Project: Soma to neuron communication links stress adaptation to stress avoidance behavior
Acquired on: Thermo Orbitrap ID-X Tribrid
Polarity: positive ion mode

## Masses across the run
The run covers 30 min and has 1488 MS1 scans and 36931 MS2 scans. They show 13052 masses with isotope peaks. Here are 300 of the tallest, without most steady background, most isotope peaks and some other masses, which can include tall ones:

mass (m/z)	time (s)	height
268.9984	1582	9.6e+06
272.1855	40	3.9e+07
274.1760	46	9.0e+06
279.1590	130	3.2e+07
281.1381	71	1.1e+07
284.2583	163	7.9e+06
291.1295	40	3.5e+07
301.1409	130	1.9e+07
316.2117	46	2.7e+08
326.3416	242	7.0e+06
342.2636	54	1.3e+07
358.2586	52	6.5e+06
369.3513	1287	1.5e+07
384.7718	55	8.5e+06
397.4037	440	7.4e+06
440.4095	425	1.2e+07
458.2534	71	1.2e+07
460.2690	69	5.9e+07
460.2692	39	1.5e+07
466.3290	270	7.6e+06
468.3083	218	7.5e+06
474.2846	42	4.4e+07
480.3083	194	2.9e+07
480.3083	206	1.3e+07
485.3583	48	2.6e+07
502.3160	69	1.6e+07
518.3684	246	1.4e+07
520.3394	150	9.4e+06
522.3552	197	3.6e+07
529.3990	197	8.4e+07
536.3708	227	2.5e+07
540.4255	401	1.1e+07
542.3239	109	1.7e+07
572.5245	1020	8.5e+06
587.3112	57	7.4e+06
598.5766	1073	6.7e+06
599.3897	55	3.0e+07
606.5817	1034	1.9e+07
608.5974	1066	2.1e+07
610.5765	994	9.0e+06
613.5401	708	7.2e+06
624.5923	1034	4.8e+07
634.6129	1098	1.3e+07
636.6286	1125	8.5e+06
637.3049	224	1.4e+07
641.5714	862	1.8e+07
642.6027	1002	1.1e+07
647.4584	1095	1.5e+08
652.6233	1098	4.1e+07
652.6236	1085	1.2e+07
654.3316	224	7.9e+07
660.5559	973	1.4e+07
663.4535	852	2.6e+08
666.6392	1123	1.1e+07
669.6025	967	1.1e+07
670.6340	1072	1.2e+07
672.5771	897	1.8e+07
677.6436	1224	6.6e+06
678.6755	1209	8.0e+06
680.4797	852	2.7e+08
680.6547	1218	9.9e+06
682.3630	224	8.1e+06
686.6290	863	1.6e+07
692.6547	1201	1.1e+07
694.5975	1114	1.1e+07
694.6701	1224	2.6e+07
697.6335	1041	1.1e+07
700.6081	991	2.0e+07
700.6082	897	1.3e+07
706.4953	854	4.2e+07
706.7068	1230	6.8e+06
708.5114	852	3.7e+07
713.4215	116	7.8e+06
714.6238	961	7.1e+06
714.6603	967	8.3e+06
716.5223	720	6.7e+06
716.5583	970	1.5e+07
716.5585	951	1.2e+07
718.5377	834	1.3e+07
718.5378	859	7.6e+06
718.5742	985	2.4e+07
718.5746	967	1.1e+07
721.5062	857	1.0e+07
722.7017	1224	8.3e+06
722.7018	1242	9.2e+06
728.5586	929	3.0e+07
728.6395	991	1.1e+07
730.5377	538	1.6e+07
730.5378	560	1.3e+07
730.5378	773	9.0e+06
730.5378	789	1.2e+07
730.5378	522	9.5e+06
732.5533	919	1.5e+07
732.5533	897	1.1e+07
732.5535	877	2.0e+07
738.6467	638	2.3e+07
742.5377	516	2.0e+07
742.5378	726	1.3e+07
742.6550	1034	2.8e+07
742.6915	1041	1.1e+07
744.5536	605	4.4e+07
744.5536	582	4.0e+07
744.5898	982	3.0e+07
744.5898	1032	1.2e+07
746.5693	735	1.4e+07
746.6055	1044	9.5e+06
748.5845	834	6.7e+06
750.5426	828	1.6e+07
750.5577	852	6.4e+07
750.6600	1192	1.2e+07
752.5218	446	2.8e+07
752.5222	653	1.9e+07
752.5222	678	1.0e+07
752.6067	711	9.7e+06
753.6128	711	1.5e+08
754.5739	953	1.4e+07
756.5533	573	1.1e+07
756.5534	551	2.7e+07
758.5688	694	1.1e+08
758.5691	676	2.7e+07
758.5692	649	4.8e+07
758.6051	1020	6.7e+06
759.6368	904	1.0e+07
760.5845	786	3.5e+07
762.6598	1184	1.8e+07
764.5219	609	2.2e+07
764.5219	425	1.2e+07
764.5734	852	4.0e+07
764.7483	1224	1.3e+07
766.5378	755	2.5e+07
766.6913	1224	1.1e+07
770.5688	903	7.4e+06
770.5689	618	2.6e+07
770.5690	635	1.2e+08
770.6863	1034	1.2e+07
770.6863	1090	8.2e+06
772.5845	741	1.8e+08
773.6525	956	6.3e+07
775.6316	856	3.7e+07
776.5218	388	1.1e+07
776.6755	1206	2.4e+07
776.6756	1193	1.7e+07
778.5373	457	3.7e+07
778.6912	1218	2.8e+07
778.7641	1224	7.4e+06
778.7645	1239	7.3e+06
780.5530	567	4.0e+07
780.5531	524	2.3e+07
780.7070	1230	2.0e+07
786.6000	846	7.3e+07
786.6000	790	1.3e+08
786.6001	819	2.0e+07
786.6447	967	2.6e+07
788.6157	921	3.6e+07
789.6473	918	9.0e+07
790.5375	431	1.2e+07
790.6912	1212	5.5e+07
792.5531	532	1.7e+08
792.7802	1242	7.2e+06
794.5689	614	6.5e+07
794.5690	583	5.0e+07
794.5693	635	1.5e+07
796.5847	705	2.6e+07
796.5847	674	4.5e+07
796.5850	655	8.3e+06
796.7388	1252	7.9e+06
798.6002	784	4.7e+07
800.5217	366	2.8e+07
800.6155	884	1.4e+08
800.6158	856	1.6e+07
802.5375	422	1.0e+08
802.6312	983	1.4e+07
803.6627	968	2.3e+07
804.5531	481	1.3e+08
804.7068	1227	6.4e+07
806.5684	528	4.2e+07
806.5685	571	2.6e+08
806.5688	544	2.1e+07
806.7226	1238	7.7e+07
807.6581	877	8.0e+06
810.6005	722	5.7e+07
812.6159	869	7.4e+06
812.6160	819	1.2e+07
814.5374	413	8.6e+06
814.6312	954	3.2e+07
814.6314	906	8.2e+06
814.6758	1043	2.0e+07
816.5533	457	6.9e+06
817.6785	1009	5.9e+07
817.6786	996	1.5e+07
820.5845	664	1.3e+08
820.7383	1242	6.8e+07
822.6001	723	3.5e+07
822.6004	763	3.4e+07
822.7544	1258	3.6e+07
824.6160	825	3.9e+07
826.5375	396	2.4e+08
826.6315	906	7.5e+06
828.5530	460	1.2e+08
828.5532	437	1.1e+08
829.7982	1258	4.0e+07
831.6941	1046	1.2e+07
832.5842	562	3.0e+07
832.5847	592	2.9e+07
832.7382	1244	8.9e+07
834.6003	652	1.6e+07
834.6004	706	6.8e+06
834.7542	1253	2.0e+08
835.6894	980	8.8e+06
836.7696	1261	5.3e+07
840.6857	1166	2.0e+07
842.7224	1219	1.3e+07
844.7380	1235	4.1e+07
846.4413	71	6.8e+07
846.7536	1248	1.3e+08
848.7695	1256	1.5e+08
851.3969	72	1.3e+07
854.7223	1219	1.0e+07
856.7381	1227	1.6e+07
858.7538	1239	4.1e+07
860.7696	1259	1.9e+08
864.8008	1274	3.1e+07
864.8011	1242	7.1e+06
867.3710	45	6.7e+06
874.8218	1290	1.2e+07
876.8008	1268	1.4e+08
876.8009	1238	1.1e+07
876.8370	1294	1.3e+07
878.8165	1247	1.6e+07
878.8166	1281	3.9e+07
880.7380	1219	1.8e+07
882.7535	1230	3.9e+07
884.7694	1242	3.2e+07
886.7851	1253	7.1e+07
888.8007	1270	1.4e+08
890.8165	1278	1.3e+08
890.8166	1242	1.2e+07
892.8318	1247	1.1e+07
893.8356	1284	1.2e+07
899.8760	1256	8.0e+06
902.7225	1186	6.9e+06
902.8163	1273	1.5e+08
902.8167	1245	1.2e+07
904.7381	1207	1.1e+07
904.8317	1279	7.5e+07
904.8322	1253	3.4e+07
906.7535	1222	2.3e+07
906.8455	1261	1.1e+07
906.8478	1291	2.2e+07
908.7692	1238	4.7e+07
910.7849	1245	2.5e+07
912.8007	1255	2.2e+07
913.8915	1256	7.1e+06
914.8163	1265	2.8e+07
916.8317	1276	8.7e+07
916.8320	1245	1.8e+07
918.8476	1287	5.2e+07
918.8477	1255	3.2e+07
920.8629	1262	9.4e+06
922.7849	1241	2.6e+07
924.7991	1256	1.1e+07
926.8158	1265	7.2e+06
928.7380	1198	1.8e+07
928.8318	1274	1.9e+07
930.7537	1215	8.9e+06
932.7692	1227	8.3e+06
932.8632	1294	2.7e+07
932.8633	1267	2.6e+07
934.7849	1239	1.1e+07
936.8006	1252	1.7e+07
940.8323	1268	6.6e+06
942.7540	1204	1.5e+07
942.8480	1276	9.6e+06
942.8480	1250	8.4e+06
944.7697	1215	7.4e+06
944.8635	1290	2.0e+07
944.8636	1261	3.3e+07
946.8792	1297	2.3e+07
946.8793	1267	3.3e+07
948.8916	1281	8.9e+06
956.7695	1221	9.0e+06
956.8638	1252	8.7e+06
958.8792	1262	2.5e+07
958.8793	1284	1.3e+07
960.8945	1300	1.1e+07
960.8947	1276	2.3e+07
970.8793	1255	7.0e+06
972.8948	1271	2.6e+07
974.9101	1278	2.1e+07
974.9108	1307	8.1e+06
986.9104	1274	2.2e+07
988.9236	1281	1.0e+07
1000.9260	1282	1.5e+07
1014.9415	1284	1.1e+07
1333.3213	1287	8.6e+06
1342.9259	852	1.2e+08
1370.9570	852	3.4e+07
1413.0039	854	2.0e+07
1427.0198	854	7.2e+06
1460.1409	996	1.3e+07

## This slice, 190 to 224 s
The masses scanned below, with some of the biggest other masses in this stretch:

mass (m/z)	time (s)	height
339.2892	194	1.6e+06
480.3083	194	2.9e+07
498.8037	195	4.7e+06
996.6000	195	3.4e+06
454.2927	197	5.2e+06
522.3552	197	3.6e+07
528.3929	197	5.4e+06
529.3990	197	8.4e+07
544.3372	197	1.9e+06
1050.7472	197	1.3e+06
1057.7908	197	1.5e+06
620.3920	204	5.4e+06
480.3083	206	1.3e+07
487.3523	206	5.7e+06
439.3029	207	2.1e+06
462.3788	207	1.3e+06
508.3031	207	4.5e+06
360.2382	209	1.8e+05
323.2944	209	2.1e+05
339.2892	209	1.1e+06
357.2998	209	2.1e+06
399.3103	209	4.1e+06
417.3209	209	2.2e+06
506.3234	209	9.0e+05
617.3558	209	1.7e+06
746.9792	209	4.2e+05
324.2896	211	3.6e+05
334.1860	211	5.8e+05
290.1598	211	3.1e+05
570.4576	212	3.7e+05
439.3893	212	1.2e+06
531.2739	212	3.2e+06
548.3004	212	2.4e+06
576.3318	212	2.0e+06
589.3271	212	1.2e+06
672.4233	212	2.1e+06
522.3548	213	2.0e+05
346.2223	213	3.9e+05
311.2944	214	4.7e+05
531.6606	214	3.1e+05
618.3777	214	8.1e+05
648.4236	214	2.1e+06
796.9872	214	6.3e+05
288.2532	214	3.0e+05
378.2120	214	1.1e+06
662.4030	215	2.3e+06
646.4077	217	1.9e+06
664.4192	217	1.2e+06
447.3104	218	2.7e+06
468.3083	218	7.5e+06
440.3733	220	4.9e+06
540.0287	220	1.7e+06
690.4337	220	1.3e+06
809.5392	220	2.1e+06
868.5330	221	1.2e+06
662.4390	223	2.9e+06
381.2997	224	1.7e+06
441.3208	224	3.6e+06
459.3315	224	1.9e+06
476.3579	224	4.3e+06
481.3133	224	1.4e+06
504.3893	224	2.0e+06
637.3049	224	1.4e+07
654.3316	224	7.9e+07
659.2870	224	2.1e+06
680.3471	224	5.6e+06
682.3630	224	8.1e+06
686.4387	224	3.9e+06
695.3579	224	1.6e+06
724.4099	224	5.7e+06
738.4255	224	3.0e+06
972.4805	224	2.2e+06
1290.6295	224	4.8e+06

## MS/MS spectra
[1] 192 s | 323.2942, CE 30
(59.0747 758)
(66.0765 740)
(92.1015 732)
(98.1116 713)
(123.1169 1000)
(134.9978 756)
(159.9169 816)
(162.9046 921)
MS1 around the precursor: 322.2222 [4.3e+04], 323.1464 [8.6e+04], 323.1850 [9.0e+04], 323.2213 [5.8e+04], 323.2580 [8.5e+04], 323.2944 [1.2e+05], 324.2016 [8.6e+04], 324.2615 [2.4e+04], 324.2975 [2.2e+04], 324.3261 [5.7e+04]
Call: The ion is C21H39O2+. This scan alone may not settle the call. Some main peaks are unassigned, so the spectrum may be mixed. The spectrum may be mixed.

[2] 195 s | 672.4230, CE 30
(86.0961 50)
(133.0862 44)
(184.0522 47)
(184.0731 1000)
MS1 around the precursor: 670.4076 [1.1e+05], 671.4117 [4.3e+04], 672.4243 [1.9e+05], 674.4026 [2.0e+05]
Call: C35H63NO9P+; most likely C35H62NO9P as [M+H]+. No structure assigned. Likely class: Glycerophospholipids.
Peak formulas, by exact mass: 184.0731 C5H15NO4P+ | 86.0961 C5H12N+

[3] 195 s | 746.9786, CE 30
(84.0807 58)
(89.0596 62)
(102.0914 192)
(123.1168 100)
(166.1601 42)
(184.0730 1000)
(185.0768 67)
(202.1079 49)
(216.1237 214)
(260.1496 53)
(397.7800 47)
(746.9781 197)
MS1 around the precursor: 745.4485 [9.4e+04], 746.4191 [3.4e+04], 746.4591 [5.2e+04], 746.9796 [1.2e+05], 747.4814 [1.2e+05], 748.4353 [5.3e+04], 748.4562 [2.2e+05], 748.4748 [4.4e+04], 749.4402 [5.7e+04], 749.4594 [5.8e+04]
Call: Fragments with one fitting formula: 123.1168 C9H15+, 102.0914 C5H12NO+, 89.0596 C4H9O2+, 84.0807 C5H10N+. The spectrum may be mixed.

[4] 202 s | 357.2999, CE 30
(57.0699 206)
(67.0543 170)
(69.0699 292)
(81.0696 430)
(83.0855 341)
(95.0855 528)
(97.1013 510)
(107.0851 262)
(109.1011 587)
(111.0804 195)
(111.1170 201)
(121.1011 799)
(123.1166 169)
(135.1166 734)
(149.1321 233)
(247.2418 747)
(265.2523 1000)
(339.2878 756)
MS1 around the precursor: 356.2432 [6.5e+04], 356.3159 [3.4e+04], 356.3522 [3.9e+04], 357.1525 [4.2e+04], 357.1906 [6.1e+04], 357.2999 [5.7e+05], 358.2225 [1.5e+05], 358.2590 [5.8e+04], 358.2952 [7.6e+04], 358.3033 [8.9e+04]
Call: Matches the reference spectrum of MG 18:1: C21H40O4, ion [M+H]+. The chain is known only by its carbons and double bonds. Class: monoacylglycerol.
Peak formulas, by exact mass: 339.2878 C21H39O3+ (loss of H2O) | 265.2523 C18H33O+ (loss of C3H8O3) | 247.2418 C18H31+ | 149.1321 C11H17+ | 135.1166 C10H15+ | 123.1166 C9H15+ | 121.1011 C9H13+ | 111.1170 C8H15+ | 111.0804 C7H11O+ | 109.1011 C8H13+ | 107.0851 C8H11+ | 97.1013 C7H13+ | 95.0855 C7H11+ | 83.0855 C6H11+ | 81.0696 C6H9+

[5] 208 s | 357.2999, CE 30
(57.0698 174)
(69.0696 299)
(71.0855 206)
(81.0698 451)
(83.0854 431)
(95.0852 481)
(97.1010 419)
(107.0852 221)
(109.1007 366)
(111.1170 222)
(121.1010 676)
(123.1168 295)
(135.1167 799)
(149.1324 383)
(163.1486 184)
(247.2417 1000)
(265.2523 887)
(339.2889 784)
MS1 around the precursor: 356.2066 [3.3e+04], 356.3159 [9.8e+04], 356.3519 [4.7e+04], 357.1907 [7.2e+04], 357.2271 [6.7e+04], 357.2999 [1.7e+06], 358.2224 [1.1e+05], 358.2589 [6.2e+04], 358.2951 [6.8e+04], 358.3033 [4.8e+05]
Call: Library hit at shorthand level: MG 18:1 | C21H40O4 | [M+H]+. Compound class: monoacylglycerol.
Peak formulas, by exact mass: 339.2889 C21H39O3+ (loss of H2O) | 265.2523 C18H33O+ (loss of C3H8O3) | 247.2417 C18H31+ | 163.1486 C12H19+ | 149.1324 C11H17+ | 135.1167 C10H15+ | 123.1168 C9H15+ | 121.1010 C9H13+ | 111.1170 C8H15+ | 109.1007 C8H13+ | 107.0852 C8H11+ | 97.1010 C7H13+ | 95.0852 C7H11+ | 83.0854 C6H11+ | 81.0698 C6H9+ | 71.0855 C5H11+ | 69.0696 C5H9+ | 57.0698 C4H9+

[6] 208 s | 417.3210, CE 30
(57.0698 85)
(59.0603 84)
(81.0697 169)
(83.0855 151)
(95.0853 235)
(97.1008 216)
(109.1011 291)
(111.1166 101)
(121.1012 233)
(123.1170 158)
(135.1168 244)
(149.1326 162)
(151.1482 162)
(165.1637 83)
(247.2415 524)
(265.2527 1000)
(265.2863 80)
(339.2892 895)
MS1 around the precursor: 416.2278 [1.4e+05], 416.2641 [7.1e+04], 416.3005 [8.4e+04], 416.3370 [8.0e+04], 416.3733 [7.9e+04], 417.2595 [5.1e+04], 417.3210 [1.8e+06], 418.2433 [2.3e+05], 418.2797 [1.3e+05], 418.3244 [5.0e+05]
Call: C23H45O6+; most likely C23H44O6 as [M+H]+. No structure assigned.
Peak formulas, by exact mass: 339.2892 C21H39O3+ (loss of C2H6O3) | 265.2527 C18H33O+ | 165.1637 C12H21+ | 151.1482 C11H19+ | 149.1326 C11H17+ | 135.1168 C10H15+ | 123.1170 C9H15+ | 121.1012 C9H13+ | 111.1166 C8H15+ | 109.1011 C8H13+ | 97.1008 C7H13+ | 95.0853 C7H11+ | 83.0855 C6H11+ | 81.0697 C6H9+ | 57.0698 C4H9+

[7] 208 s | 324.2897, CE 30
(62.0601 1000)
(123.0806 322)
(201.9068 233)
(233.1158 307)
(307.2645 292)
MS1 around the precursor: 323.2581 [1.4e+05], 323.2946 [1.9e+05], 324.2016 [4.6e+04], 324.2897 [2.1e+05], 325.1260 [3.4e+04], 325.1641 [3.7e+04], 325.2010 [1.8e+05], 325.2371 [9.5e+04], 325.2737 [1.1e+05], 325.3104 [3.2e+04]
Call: [M+H]+ of NAE 18:2, C20H37NO2 (rule-based lipid annotation).
Peak formulas, by exact mass: 123.0806 C8H11O+ | 62.0601 C2H8NO+

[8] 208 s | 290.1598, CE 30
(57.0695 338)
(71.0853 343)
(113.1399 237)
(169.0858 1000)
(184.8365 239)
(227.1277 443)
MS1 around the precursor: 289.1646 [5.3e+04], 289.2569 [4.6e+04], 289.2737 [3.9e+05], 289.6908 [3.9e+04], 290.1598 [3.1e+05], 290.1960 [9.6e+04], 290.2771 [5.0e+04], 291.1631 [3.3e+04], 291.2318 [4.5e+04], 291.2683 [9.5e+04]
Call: C13H24NO6+; most likely C13H20O6 as [M+NH4]+. No structure assigned. This scan alone may not settle the call.
Peak formulas, by exact mass: 227.1277 C12H19O4+ (loss of CH5NO2) | 169.0858 C9H13O3+ | 71.0853 C5H11+ | 57.0695 C4H9+

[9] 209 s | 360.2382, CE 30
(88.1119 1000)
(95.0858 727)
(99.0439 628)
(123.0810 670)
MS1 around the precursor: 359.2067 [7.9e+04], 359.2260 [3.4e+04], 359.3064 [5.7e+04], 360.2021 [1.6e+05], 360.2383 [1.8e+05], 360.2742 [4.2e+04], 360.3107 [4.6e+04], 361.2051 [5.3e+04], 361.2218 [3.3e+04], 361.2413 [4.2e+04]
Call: Ion formula probably C18H34NO6+. This scan alone may not settle the call. The spectrum may be mixed.
Peak formulas, by exact mass: 123.0810 C8H11O+ | 99.0439 C5H7O2+ | 95.0858 C7H11+ | 88.1119 C5H14N+

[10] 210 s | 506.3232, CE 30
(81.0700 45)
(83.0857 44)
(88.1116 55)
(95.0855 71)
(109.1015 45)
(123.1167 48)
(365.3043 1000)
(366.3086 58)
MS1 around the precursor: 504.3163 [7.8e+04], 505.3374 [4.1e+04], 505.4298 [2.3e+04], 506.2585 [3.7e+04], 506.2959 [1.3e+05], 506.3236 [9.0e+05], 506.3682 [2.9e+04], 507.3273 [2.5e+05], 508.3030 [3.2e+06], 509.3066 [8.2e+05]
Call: lysophosphatidylethanolamine; LPE 20:2; C25H48NO7P; [M+H]+. The chain is known only by its carbons and double bonds.
Peak formulas, by exact mass: 365.3043 C23H41O3+ | 123.1167 C9H15+ | 109.1015 C8H13+ | 95.0855 C7H11+ | 88.1116 C5H14N+ | 83.0857 C6H11+ | 81.0700 C6H9+

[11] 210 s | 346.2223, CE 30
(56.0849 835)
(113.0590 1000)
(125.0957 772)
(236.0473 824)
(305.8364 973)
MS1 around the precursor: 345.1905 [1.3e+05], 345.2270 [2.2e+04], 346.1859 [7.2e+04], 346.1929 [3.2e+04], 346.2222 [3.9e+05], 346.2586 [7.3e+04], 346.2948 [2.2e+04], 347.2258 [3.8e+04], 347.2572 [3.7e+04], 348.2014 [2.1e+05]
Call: Ion formula probably C17H32NO6+. This scan alone may not settle the call. Some main peaks are unassigned, so the spectrum may be mixed.

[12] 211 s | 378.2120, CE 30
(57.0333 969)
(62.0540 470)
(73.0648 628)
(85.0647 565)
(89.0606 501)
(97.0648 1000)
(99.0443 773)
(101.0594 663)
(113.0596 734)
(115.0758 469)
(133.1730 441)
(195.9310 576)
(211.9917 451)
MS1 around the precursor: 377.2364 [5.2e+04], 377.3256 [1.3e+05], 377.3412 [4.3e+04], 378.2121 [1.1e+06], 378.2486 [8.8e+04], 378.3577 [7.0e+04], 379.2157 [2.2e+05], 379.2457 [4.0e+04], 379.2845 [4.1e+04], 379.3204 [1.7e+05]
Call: C17H32NO8+; most likely C17H28O8 as [M+NH4]+. No structure assigned. This scan alone may not settle the call.
Chance of each structure for C17H28O8 [M+NH4]+: C(OCC(COCC1CO1)(COCC1CO1)COCC1CO1)C1CO1, p=0.34 | CCC(=O)OCC(COC(=O)CC)(COC(=O)CC)COC(=O)CC, p=0.05 | other, p=0.61
Peak formulas, by exact mass: 115.0758 C6H11O2+ | 113.0596 C6H9O2+ | 101.0594 C5H9O2+ | 99.0443 C5H7O2+ | 97.0648 C6H9O+ | 85.0647 C5H9O+ | 73.0648 C4H9O+ | 57.0333 C3H5O+

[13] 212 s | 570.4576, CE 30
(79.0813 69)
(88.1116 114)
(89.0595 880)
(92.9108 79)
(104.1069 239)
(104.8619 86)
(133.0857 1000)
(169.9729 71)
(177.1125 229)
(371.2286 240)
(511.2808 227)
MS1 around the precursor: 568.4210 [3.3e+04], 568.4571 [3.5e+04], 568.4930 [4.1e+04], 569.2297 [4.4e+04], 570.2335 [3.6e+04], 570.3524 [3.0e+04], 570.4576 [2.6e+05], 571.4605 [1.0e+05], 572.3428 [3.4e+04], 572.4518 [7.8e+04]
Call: The ion is C29H64NO9+. Likely class: Organooxygen compounds.
Peak formulas, by exact mass: 177.1125 C8H17O4+ | 133.0857 C6H13O3+ | 89.0595 C4H9O2+

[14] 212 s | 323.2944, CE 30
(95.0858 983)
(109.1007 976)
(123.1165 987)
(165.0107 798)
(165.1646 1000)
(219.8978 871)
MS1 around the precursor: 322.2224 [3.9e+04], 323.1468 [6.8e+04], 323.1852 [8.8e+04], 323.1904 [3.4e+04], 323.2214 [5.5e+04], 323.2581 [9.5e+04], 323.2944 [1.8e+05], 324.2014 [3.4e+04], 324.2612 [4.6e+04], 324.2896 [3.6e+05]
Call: Ion formula probably C21H39O2+. The spectrum may be mixed.
Peak formulas, by exact mass: 123.1165 C9H15+ | 109.1007 C8H13+ | 95.0858 C7H11+

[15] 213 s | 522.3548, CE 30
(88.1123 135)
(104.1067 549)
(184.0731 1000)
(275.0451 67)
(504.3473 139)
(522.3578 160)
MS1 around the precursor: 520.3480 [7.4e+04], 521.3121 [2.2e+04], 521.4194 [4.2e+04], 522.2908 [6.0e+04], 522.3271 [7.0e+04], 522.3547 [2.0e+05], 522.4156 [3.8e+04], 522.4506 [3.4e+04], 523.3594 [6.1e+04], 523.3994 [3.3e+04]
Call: The ion is C26H53NO7P+. Likely class: Glycerophospholipids.
Peak formulas, by exact mass: 522.3578 precursor | 184.0731 C5H15NO4P+ | 104.1067 C5H14NO+ | 88.1123 C5H14N+

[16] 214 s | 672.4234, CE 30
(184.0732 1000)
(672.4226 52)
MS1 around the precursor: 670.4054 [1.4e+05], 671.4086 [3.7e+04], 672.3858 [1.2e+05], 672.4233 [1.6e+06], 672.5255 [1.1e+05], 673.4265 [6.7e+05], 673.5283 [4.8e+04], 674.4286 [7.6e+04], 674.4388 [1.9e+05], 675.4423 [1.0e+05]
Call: The ion is C35H63NO9P+. Likely class: Glycerophospholipids.
Peak formulas, by exact mass: 672.4226 precursor | 184.0732 C5H15NO4P+

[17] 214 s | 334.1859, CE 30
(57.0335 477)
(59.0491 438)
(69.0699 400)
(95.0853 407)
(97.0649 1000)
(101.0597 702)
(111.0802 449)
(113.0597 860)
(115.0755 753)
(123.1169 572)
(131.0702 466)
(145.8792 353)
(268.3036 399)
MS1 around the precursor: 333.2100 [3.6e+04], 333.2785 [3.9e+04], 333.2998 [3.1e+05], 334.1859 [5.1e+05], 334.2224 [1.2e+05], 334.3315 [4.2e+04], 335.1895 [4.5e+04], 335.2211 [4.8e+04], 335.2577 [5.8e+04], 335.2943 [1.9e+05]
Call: The ion is C15H28NO7+.
Peak formulas, by exact mass: 131.0702 C6H11O3+ | 123.1169 C9H15+ | 115.0755 C6H11O2+ | 113.0597 C6H9O2+ | 111.0802 C7H11O+ | 101.0597 C5H9O2+ | 97.0649 C6H9O+ | 95.0853 C7H11+ | 69.0699 C5H9+ | 59.0491 C3H7O+ | 57.0335 C3H5O+

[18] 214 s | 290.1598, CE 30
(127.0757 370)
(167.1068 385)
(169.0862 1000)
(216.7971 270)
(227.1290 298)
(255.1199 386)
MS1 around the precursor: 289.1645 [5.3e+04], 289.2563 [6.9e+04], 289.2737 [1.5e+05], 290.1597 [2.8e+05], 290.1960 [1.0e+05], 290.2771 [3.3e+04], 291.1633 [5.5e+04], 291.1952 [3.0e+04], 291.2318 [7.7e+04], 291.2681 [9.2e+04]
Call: C13H24NO6+; most likely C13H20O6 as [M+NH4]+. No structure assigned.
Peak formulas, by exact mass: 169.0862 C9H13O3+ | 167.1068 C10H15O2+ | 127.0757 C7H11O2+

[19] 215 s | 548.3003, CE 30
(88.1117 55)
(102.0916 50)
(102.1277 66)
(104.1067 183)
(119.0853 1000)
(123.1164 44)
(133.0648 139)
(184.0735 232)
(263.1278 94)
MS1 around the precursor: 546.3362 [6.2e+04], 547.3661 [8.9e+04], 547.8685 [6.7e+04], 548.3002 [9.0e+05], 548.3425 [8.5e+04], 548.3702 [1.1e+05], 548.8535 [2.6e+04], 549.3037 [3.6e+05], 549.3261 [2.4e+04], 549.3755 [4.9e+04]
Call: Fragments with one fitting formula: 119.0853 C9H11+, 104.1067 C5H14NO+, 102.1277 C6H16N+, 102.0916 C5H12NO+, 88.1117 C5H14N+.

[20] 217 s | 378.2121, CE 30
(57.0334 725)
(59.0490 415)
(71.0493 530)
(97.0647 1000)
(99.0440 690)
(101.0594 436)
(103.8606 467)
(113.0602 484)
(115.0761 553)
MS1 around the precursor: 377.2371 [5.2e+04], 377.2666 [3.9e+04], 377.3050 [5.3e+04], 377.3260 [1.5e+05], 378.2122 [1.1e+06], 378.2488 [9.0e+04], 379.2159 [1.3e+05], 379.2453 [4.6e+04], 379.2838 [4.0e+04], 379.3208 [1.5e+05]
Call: C17H32NO8+; most likely C17H28O8 as [M+NH4]+. No structure assigned.
Chance of each structure for C17H28O8 [M+NH4]+: C(OCC(COCC1CO1)(COCC1CO1)COCC1CO1)C1CO1, p=0.28 | CCC(=O)OCC(COC(=O)CC)(COC(=O)CC)COC(=O)CC, p=0.05 | other, p=0.67
Peak formulas, by exact mass: 115.0761 C6H11O2+ | 113.0602 C6H9O2+ | 101.0594 C5H9O2+ | 99.0440 C5H7O2+ | 97.0647 C6H9O+ | 71.0493 C4H7O+ | 59.0490 C3H7O+ | 57.0334 C3H5O+

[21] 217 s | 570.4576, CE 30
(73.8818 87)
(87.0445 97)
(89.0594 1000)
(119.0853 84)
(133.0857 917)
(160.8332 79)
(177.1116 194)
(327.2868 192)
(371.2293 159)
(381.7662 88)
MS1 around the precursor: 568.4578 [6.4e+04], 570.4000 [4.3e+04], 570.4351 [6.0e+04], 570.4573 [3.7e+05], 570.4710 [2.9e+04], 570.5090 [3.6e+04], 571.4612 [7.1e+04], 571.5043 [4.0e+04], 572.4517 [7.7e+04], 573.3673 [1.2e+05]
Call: C29H64NO9+; most likely C29H60O9 as [M+NH4]+. No structure assigned. Likely class: Organooxygen compounds.
Chance of each structure for C29H60O9 [M+NH4]+: CCCCCCCCCCCC(C)OCCOCCOCCOCCOCCOCCOCCOCCO, p=0.26 | CCCCCCCCCCCCCOCCOCCOCCOCCOCCOCCOCCOCCO, p=0.14 | CCCCCCCCCCC(CC)OCCOCCOCCOCCOCCOCCOCCOCCO (in silico), p=0.04 | CCCCCCC(CCCCCC)OCCOCCOCCOCCOCCOCCOCCOCCO (in silico), p=0.03 | other, p=0.53
Peak formulas, by exact mass: 177.1116 C8H17O4+ | 133.0857 C6H13O3+ | 119.0853 C9H11+ | 89.0594 C4H9O2+ | 87.0445 C4H7O2+

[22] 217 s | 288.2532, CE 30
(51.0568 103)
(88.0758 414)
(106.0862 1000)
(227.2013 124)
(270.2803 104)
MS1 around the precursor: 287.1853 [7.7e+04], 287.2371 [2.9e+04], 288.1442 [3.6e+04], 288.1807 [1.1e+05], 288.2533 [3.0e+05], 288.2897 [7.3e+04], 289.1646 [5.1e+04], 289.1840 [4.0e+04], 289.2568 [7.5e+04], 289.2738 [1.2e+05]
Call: Lauryl diethanolamide, CCCCCCCCCCCC(=O)N(CCO)CCO or a close isomer (C16H33NO3, [M+H]+). Likely class: Fatty Acyls.
Chance of each structure for C16H33NO3 [M+H]+: Lauryl diethanolamide, CCCCCCCCCCCC(=O)N(CCO)CCO, p=0.16 | other, p=0.84
Peak formulas, by exact mass: 106.0862 C4H12NO2+ | 88.0758 C4H10NO+

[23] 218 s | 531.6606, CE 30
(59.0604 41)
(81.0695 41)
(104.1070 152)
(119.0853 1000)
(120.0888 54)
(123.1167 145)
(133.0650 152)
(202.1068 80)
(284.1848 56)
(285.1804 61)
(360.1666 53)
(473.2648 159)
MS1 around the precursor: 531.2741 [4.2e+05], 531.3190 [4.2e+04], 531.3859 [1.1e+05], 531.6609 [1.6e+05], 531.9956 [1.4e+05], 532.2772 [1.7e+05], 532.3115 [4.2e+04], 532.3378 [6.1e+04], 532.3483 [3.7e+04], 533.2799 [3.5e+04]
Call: Fragments with one fitting formula: 123.1167 C9H15+, 119.0853 C9H11+, 104.1070 C5H14NO+. The spectrum may be mixed.

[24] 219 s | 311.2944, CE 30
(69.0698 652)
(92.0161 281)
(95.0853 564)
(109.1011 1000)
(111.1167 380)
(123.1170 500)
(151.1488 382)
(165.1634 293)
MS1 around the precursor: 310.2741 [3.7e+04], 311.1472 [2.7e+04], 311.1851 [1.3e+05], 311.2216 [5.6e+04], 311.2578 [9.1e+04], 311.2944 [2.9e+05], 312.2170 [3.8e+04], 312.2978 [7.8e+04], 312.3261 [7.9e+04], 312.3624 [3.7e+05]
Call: The ion is C20H39O2+.
Peak formulas, by exact mass: 165.1634 C12H21+ | 151.1488 C11H19+ | 123.1170 C9H15+ | 111.1167 C8H15+ | 109.1011 C8H13+ | 95.0853 C7H11+ | 69.0698 C5H9+

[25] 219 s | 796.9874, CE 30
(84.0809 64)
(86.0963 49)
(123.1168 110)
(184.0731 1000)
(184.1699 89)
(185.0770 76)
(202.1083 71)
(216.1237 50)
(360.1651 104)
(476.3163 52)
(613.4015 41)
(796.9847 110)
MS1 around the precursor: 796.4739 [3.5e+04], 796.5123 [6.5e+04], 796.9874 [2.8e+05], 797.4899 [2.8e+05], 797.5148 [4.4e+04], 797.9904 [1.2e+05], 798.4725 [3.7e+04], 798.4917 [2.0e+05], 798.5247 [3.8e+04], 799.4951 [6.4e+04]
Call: Fragments with one fitting formula: 123.1168 C9H15+, 84.0809 C5H10N+. The spectrum may be mixed.

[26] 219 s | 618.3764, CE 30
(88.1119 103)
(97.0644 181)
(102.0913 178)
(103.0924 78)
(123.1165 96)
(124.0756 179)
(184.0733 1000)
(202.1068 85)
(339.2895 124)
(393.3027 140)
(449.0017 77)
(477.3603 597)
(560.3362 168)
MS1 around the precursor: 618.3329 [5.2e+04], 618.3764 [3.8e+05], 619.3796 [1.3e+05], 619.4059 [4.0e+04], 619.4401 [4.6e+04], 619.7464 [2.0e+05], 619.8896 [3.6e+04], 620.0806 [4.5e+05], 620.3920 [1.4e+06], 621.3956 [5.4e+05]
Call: Ion formula probably C31H57NO9P+. Likely class: Glycerophospholipids. This scan alone may not settle the call.
Peak formulas, by exact mass: 339.2895 C21H39O3+ | 202.1068 C9H16NO4+ | 184.0733 C5H15NO4P+ | 124.0756 C7H10NO+ | 123.1165 C9H15+ | 102.0913 C5H12NO+ | 97.0644 C6H9O+ | 88.1119 C5H14N+

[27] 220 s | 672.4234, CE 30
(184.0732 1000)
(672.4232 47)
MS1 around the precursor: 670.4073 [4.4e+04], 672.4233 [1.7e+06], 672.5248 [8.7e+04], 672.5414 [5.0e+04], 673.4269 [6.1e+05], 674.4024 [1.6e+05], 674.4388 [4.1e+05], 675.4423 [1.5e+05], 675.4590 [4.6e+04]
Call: The ion is C35H63NO9P+. Likely class: Glycerophospholipids.
Peak formulas, by exact mass: 672.4232 precursor | 184.0732 C5H15NO4P+

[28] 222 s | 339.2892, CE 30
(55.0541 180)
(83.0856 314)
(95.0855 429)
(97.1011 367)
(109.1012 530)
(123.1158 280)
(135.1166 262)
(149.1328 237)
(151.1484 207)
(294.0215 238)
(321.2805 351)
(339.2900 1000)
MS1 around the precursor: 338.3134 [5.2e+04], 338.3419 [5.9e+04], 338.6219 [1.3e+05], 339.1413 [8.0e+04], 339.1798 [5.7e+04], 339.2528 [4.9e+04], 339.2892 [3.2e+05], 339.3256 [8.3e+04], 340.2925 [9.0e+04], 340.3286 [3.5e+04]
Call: This mass peaks at the same time as that of scan 4, and the two masses fit one molecule, C21H40O4, as [M+H]+ there and [M+H-H2O]+ here. So this ion is probably C21H39O3+.
Chance of each structure for C21H38O3 [M+H]+: 3-hexadecylidene-5-(hydroxymethyl)oxolan-2-one, CCCCCCCCCCCCCCCC=C1CC(CO)OC1=O, p=0.13 | Glycidyl oleate, CCCCCCCCC=CCCCCCCCC(=O)OCC1CO1, p=0.06 | other, p=0.81
Peak formulas, by exact mass: 339.2900 precursor | 151.1484 C11H19+ | 149.1328 C11H17+ | 135.1166 C10H15+ | 123.1158 C9H15+ | 109.1012 C8H13+ | 97.1011 C7H13+ | 95.0855 C7H11+ | 83.0856 C6H11+ | 55.0541 C4H7+

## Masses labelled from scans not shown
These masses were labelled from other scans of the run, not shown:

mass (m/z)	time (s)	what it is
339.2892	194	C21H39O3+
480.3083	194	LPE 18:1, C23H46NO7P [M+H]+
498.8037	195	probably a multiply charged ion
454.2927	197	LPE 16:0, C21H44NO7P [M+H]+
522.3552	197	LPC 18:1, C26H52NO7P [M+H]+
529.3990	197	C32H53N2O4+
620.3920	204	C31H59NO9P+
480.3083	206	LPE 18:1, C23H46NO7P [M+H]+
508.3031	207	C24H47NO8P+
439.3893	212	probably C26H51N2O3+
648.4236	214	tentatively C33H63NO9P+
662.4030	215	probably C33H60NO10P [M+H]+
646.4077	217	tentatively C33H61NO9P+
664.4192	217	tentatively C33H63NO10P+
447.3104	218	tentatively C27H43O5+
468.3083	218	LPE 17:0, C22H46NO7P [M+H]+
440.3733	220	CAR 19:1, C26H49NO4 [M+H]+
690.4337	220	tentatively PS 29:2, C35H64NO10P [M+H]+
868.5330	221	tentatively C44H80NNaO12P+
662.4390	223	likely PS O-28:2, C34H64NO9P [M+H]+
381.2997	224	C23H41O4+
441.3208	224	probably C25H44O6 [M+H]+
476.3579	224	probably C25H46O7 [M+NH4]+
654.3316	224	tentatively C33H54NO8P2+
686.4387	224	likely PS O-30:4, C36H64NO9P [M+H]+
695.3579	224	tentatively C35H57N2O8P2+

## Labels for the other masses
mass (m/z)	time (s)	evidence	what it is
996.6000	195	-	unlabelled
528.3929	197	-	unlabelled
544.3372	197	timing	probably [M+Na]+ of the molecule that gives 522.3552 (LPC 18:1)
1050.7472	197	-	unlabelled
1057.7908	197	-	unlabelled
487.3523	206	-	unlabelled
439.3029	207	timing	probably [M+Na]+ of the molecule that gives 417.3209 (C23H44O6)
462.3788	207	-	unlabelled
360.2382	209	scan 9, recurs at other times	tentatively C18H34NO6+ (the spectrum may be mixed) (perhaps background, or a peak's tail)
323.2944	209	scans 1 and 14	probably C21H39O2+ (the spectrum may be mixed)
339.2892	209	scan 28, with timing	probably [M+H-H2O]+ of the molecule that gives 357.2998 (putatively MG 18:1)
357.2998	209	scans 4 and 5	putatively MG 18:1, C21H40O4 [M+H]+
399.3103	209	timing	probably [M+H-H2O]+ of the molecule that gives 417.3209 (C23H44O6)
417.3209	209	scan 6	probably C23H44O6 [M+H]+
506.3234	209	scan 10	LPE 20:2, C25H48NO7P [M+H]+
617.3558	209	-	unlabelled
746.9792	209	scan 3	unlabelled
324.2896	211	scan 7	NAE 18:2, C20H37NO2 [M+H]+
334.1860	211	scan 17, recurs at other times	C15H28NO7+ (perhaps background, or a peak's tail)
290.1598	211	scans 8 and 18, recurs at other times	probably C13H20O6 [M+NH4]+ (perhaps background, or a peak's tail)
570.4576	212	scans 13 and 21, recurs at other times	probably C29H60O9 [M+NH4]+ (perhaps background, or a peak's tail)
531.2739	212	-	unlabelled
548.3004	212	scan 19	unlabelled
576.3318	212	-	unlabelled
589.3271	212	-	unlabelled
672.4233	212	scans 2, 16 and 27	probably C35H62NO9P [M+H]+
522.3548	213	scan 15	C26H53NO7P+
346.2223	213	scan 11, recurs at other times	tentatively C17H32NO6+ (the spectrum may be mixed) (perhaps background, or a peak's tail)
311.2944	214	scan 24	C20H39O2+
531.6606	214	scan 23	unlabelled
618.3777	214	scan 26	tentatively C31H57NO9P+
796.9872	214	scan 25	unlabelled
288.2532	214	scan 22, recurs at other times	Lauryl diethanolamide or an isomer, C16H33NO3 [M+H]+, usually a lab contaminant (perhaps background, or a peak's tail)
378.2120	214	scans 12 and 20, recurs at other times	probably C17H28O8 [M+NH4]+ (perhaps background, or a peak's tail)
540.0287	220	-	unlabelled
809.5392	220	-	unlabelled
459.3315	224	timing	probably [M+H]+ of the molecule that gives 476.3579 (C25H46O7)
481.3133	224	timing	probably [M+Na]+ of the molecule that gives 476.3579 (C25H46O7)
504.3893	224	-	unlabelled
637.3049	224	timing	probably [M+H]+ of the molecule that gives 654.3316 (tentatively C33H50O8P2)
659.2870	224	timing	probably [M+Na]+ of the molecule that gives 654.3316 (tentatively C33H50O8P2)
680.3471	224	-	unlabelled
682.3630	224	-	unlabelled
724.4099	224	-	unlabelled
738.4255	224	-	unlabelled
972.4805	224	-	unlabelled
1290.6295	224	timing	probably [2M+NH4]+ of the molecule that gives 654.3316 (tentatively C33H50O8P2)

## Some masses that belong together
- At 197 s, 2 masses probably come from one molecule, LPC 18:1 (C26H52NO7P): 522.3552 [M+H]+ and 544.3372 [M+Na]+.
- At 209 s, 2 masses probably come from one molecule, putatively MG 18:1 (C21H40O4): 357.2998 [M+H]+ and 339.2892 [M+H-H2O]+.
- At 209 s, 3 masses probably come from one molecule, C23H44O6: 417.3209 [M+H]+, 439.3029 [M+Na]+ and 399.3103 [M+H-H2O]+.
- At 224 s, 3 masses probably come from one molecule, C25H46O7: 476.3579 [M+NH4]+, 459.3315 [M+H]+ and 481.3133 [M+Na]+.
- At 224 s, 4 masses probably come from one molecule, C33H50O8P2: 654.3316 [M+NH4]+, 637.3049 [M+H]+, 659.2870 [M+Na]+ and 1290.6295 [2M+NH4]+.